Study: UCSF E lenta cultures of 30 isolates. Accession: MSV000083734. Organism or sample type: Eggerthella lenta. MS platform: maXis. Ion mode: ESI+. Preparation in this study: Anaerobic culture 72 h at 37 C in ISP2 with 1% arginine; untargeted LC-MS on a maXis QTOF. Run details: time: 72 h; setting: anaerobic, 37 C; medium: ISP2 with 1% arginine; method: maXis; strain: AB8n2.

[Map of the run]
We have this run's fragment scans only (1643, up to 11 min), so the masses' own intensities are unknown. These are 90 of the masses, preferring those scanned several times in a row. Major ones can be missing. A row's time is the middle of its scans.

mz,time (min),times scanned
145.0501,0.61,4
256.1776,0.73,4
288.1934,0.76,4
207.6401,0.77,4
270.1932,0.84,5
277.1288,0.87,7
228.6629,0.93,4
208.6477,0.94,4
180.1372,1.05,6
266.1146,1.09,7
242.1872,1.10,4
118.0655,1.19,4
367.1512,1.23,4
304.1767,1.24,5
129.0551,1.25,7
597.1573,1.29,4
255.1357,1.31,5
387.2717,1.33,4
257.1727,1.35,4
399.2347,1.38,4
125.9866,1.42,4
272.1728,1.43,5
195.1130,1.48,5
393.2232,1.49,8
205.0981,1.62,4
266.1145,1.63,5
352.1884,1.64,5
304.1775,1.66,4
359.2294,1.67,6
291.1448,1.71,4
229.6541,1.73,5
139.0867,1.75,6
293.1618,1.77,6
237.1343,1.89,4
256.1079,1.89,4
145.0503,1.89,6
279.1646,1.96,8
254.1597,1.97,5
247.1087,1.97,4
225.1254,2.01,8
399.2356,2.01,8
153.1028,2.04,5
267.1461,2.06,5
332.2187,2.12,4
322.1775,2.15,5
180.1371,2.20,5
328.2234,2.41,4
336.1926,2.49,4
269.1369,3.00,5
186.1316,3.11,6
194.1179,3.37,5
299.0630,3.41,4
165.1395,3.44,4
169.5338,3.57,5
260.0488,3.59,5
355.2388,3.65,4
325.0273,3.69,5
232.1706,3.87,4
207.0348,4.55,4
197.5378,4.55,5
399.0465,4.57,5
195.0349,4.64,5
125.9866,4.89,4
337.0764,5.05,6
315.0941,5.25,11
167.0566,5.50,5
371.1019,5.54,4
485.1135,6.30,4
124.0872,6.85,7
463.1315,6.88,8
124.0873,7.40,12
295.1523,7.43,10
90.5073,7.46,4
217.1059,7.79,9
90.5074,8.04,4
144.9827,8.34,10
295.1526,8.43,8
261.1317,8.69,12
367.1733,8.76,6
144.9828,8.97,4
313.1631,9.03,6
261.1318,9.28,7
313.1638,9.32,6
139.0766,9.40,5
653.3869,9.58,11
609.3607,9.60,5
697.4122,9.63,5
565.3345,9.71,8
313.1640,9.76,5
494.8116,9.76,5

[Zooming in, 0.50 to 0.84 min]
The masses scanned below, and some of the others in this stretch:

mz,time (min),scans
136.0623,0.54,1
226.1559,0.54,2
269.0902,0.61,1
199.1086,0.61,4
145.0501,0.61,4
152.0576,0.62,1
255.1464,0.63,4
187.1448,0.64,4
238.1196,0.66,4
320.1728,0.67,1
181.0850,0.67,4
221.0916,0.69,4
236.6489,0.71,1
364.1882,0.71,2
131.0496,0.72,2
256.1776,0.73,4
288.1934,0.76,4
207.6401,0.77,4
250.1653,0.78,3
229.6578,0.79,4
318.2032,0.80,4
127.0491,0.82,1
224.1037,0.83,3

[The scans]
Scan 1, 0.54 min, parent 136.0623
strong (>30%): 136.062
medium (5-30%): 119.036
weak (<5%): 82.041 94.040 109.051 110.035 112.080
Composition C5H6N5+; not identified further. Estimated probability 1.00. Class: Imidazopyrimidines.
Peak assignments: 82.041 C3H4N3+ (C2H2N2 lost); 94.040 C4H4N3+ (CH2N2 lost); 109.051 C4H5N4+ (HCN lost); 119.036 C5H3N4+ (NH3 lost); 136.062 C5H6N5+ precursor

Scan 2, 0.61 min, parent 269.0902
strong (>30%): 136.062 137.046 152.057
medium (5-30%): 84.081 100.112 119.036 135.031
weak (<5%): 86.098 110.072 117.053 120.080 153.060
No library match. Formula: undetermined. Fragments with one fitting formula: 100.112 C6H14N+, 84.081 C5H10N+.

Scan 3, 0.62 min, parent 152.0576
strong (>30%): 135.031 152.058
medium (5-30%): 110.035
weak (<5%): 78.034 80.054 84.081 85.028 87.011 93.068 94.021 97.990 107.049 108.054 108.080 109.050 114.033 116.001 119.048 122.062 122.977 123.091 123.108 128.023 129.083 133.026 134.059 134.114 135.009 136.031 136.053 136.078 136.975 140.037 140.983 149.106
Composition C5H6N5O+; not identified further. Estimated probability 0.98.
Peak assignments: 110.035 C4H4N3O+ (CH2N2 lost); 135.031 C5H3N4O+ (NH3 lost); 152.058 C5H6N5O+ precursor

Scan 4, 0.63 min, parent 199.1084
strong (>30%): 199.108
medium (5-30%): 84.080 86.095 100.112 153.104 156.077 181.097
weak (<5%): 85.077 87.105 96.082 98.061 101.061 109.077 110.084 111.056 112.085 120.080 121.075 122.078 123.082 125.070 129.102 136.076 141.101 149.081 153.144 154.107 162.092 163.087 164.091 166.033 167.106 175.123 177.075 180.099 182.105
Composition C9H15N2O3+; not identified further. A better scan would help confirm this.

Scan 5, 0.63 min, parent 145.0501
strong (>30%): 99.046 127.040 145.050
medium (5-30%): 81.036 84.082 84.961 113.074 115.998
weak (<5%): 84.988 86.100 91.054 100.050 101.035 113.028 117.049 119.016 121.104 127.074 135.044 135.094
Composition C6H9O4+; not identified further. A better scan would help confirm this.

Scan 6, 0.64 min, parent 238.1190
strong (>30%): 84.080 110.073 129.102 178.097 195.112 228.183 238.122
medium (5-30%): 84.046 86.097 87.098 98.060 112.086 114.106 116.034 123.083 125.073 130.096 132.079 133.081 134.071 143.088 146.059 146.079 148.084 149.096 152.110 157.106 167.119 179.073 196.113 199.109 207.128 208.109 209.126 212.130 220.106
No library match. Formula candidates: C11H16N3O3+, score 0.89. Top candidate: [M+H]+ of C11H15N3O3. Under C11H16N3O3+: fragments: 208.109 C10H14N3O2+, 199.109 C9H15N2O3+, 195.112 C10H15N2O2+, 178.097 C9H12N3O+, 149.096 C10H13O+, 134.071 C7H8N3+, 129.102 C6H13N2O+, 116.034 C4H6NO3+, 112.086 C5H10N3+, 98.060 C5H8NO+, 86.097 C5H12N+, 84.080 C5H10N+. Mass differences fit CH2O to 208.109, HNCO to 195.112, C2H4O2 to 178.097.

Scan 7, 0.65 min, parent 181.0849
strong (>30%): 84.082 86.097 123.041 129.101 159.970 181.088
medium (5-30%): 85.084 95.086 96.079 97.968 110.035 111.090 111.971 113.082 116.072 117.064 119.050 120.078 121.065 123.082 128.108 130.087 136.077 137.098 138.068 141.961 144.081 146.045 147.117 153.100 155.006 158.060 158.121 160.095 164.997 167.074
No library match. Formula: undetermined. Fragments with one fitting formula: 144.081 C10H10N+, 136.077 C8H10NO+, 130.087 C6H12NO2+, 121.065 C8H9O+, 116.072 C5H10NO2+, 113.082 C4H9N4+, 95.086 C7H11+. Often a marker: 136.077 (tyrosine immonium); isomers are possible.

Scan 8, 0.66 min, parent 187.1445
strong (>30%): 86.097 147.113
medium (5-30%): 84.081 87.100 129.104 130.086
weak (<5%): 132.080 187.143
Composition C9H19N2O2+; not identified further. A better scan would help confirm this. Estimated probability 0.95.
Peak assignments: 84.081 C5H10N+; 86.097 C5H12N+; 130.086 C6H12NO2+ (C3H7N lost); 147.113 C6H15N2O2+ (C3H4 lost); 187.143 C9H19N2O2+ precursor

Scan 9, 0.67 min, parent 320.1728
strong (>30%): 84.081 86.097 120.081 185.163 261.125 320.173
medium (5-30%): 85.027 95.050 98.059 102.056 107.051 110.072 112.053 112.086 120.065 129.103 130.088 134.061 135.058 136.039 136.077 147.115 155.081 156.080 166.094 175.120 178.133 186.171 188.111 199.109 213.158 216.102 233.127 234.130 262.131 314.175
Tentative composition C15H22N5O3+. A better scan would help confirm this. Estimated probability 0.80.
Peak assignments: 84.081 C5H10N+; 86.097 C5H12N+; 95.050 C6H7O+; 102.056 C4H8NO2+; 110.072 C5H8N3+; 112.086 C5H10N3+; 120.065 C4H10NO3+; 120.081 C8H10N+; 129.103 C6H13N2O+; 134.061 C8H8NO+; 136.039 C7H6NO2+; 136.077 C8H10NO+; 155.081 C7H11N2O2+; 175.120 C6H15N4O2+; 199.109 C9H15N2O3+; 216.102 C13H14NO2+; 233.127 C11H15N5O+•; 261.125 C14H17N2O3+ (CH5N3 lost); 320.173 C15H22N5O3+ precursor

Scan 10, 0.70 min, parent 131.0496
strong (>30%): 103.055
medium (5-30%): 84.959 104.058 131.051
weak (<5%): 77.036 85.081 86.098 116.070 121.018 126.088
Composition C9H7O+; not identified further. A better scan would help confirm this. Estimated probability 0.97.
Peak assignments: 103.055 C8H7+ (CO lost)

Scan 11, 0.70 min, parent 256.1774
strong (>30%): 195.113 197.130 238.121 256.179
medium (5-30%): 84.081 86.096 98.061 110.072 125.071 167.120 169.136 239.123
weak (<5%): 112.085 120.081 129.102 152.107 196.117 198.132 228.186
Composition C11H22N5O2+; not identified further. A better scan would help confirm this.

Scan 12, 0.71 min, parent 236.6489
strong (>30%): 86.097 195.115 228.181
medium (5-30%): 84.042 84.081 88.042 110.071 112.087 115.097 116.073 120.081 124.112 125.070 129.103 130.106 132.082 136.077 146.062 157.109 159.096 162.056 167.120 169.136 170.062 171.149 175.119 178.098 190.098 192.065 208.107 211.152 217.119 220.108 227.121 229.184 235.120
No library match. Formula: undetermined.

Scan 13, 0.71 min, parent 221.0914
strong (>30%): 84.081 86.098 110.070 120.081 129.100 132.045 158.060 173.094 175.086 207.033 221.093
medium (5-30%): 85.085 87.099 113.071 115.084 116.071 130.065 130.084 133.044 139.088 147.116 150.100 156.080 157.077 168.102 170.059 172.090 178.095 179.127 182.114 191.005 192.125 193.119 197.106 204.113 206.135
Composition C11H13N2O3+; not identified further. A better scan would help confirm this.

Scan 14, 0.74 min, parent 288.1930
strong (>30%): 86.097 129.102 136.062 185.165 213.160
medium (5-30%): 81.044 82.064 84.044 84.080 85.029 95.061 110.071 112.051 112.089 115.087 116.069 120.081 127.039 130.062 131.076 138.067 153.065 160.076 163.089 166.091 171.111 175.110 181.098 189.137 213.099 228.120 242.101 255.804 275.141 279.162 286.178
C13H26N3O4+; most likely C13H25N3O4 as [M+H]+. No structure assigned. Estimated probability 0.78.
Peak assignments: 81.044 C4H5N2+; 84.044 C4H6NO+; 85.029 C4H5O2+; 86.097 C5H12N+; 95.061 C5H7N2+; 110.071 C5H8N3+; 112.051 C4H6N3O+; 115.087 C5H11N2O+; 120.081 C8H10N+; 127.039 C6H7O3+; 129.102 C6H13N2O+; 130.062 C4H8N3O2+; 136.062 C4H10NO4+; 153.065 C7H9N2O2+; 160.076 C10H10NO+; 175.110 C10H13N3+•; 185.165 C10H21N2O+; 213.160 C11H21N2O2+ (C2H5NO2 lost)
Ranked candidates for C13H25N3O4 [M+H]+: Ile-Val-Gly, CCC(C)C(N)C(=O)NC(C(=O)NCC(=O)O)C(C)C 14%; Ile-Gly-Val, CCC(C)C(N)C(=O)NCC(=O)NC(C(=O)O)C(C)C 11%; Gly-Ile-Val, CCC(C)C(NC(=O)CN)C(=O)NC(C(=O)O)C(C)C 8%; Val-Ile-Gly, CCC(C)C(NC(=O)C(N)C(C)C)C(=O)NCC(=O)O 8%; something else 59%

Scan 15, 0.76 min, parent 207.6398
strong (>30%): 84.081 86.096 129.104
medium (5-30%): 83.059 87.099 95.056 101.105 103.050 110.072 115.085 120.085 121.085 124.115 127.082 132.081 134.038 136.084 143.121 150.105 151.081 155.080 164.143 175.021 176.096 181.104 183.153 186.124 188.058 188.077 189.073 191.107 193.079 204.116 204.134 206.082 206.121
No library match. Formula: undetermined.

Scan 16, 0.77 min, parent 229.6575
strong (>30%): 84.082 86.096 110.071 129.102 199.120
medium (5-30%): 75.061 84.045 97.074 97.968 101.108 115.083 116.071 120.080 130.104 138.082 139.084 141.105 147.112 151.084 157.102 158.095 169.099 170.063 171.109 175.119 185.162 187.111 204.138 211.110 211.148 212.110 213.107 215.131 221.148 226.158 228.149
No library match. Formula: undetermined.

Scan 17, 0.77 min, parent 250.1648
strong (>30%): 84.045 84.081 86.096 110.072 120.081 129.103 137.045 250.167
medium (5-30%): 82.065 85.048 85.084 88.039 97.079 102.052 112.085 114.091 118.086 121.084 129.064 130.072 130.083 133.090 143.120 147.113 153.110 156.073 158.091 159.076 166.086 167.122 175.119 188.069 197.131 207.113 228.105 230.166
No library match. Formula: undetermined. Fragments with one fitting formula: 129.103 C6H13N2O+, 120.081 C8H10N+, 118.086 C5H12NO2+, 88.039 C3H6NO2+, 86.096 C5H12N+, 84.081 C5H10N+. Often a marker: 120.081 (phenylalanine immonium), 86.096 (leucine or isoleucine immonium), 84.081 (lysine or pipecolate immonium); isomers are possible.

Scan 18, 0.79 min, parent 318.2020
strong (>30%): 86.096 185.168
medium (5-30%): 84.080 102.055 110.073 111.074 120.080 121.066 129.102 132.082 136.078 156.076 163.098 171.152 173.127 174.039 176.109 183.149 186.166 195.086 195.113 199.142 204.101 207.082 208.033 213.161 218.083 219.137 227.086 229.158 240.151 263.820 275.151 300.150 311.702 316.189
C14H28N3O5+; most likely C14H27N3O5 as [M+H]+. No structure assigned. A better scan would help confirm this. Estimated probability 0.78.
Peak assignments: 84.080 C5H10N+; 86.096 C5H12N+; 102.055 C4H8NO2+; 120.080 C8H10N+; 121.066 C8H9O+; 129.102 C6H13N2O+; 174.039 C6H8NO5+; 183.149 C10H19N2O+; 204.101 C12H14NO2+; 213.161 C11H21N2O2+
Ranked candidates for C14H27N3O5 [M+H]+: Ile-Val-Ser, CCC(C)C(N)C(=O)NC(C(=O)NC(CO)C(=O)O)C(C)C 12%; Leu-Val-Ser, CC(C)CC(N)C(=O)NC(C(=O)NC(CO)C(=O)O)C(C)C 8%; Val-Leu-Ser, CC(C)CC(NC(=O)C(N)C(C)C)C(=O)NC(CO)C(=O)O 7%; Val-Ile-Ser, CCC(C)C(NC(=O)C(N)C(C)C)C(=O)NC(CO)C(=O)O 6%; Ile-Ser-Val, CCC(C)C(N)C(=O)NC(CO)C(=O)NC(C(=O)O)C(C)C 5%; something else 62%

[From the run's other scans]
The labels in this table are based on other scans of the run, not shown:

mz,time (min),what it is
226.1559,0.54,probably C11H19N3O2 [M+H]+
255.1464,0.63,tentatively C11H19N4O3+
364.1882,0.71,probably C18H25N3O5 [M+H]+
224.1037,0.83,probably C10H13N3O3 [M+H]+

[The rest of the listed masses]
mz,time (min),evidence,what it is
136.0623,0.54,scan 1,C5H6N5+
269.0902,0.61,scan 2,no label
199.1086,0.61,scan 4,probably C9H15N2O3+
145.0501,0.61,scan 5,probably C6H9O4+
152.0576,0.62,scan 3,C5H6N5O+
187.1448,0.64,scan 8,probably C9H19N2O2+
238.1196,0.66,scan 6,no label
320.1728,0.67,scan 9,tentatively C15H22N5O3+
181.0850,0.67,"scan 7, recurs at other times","no label (perhaps background, or a peak's tail)"
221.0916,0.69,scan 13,probably C11H13N2O3+
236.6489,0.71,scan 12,no label
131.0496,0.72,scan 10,probably C9H7O+
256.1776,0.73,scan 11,probably C11H22N5O2+
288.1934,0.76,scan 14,probably C13H25N3O4 [M+H]+
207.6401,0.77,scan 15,no label
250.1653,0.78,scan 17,no label
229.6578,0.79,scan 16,no label
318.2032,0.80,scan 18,probably C14H27N3O5 [M+H]+
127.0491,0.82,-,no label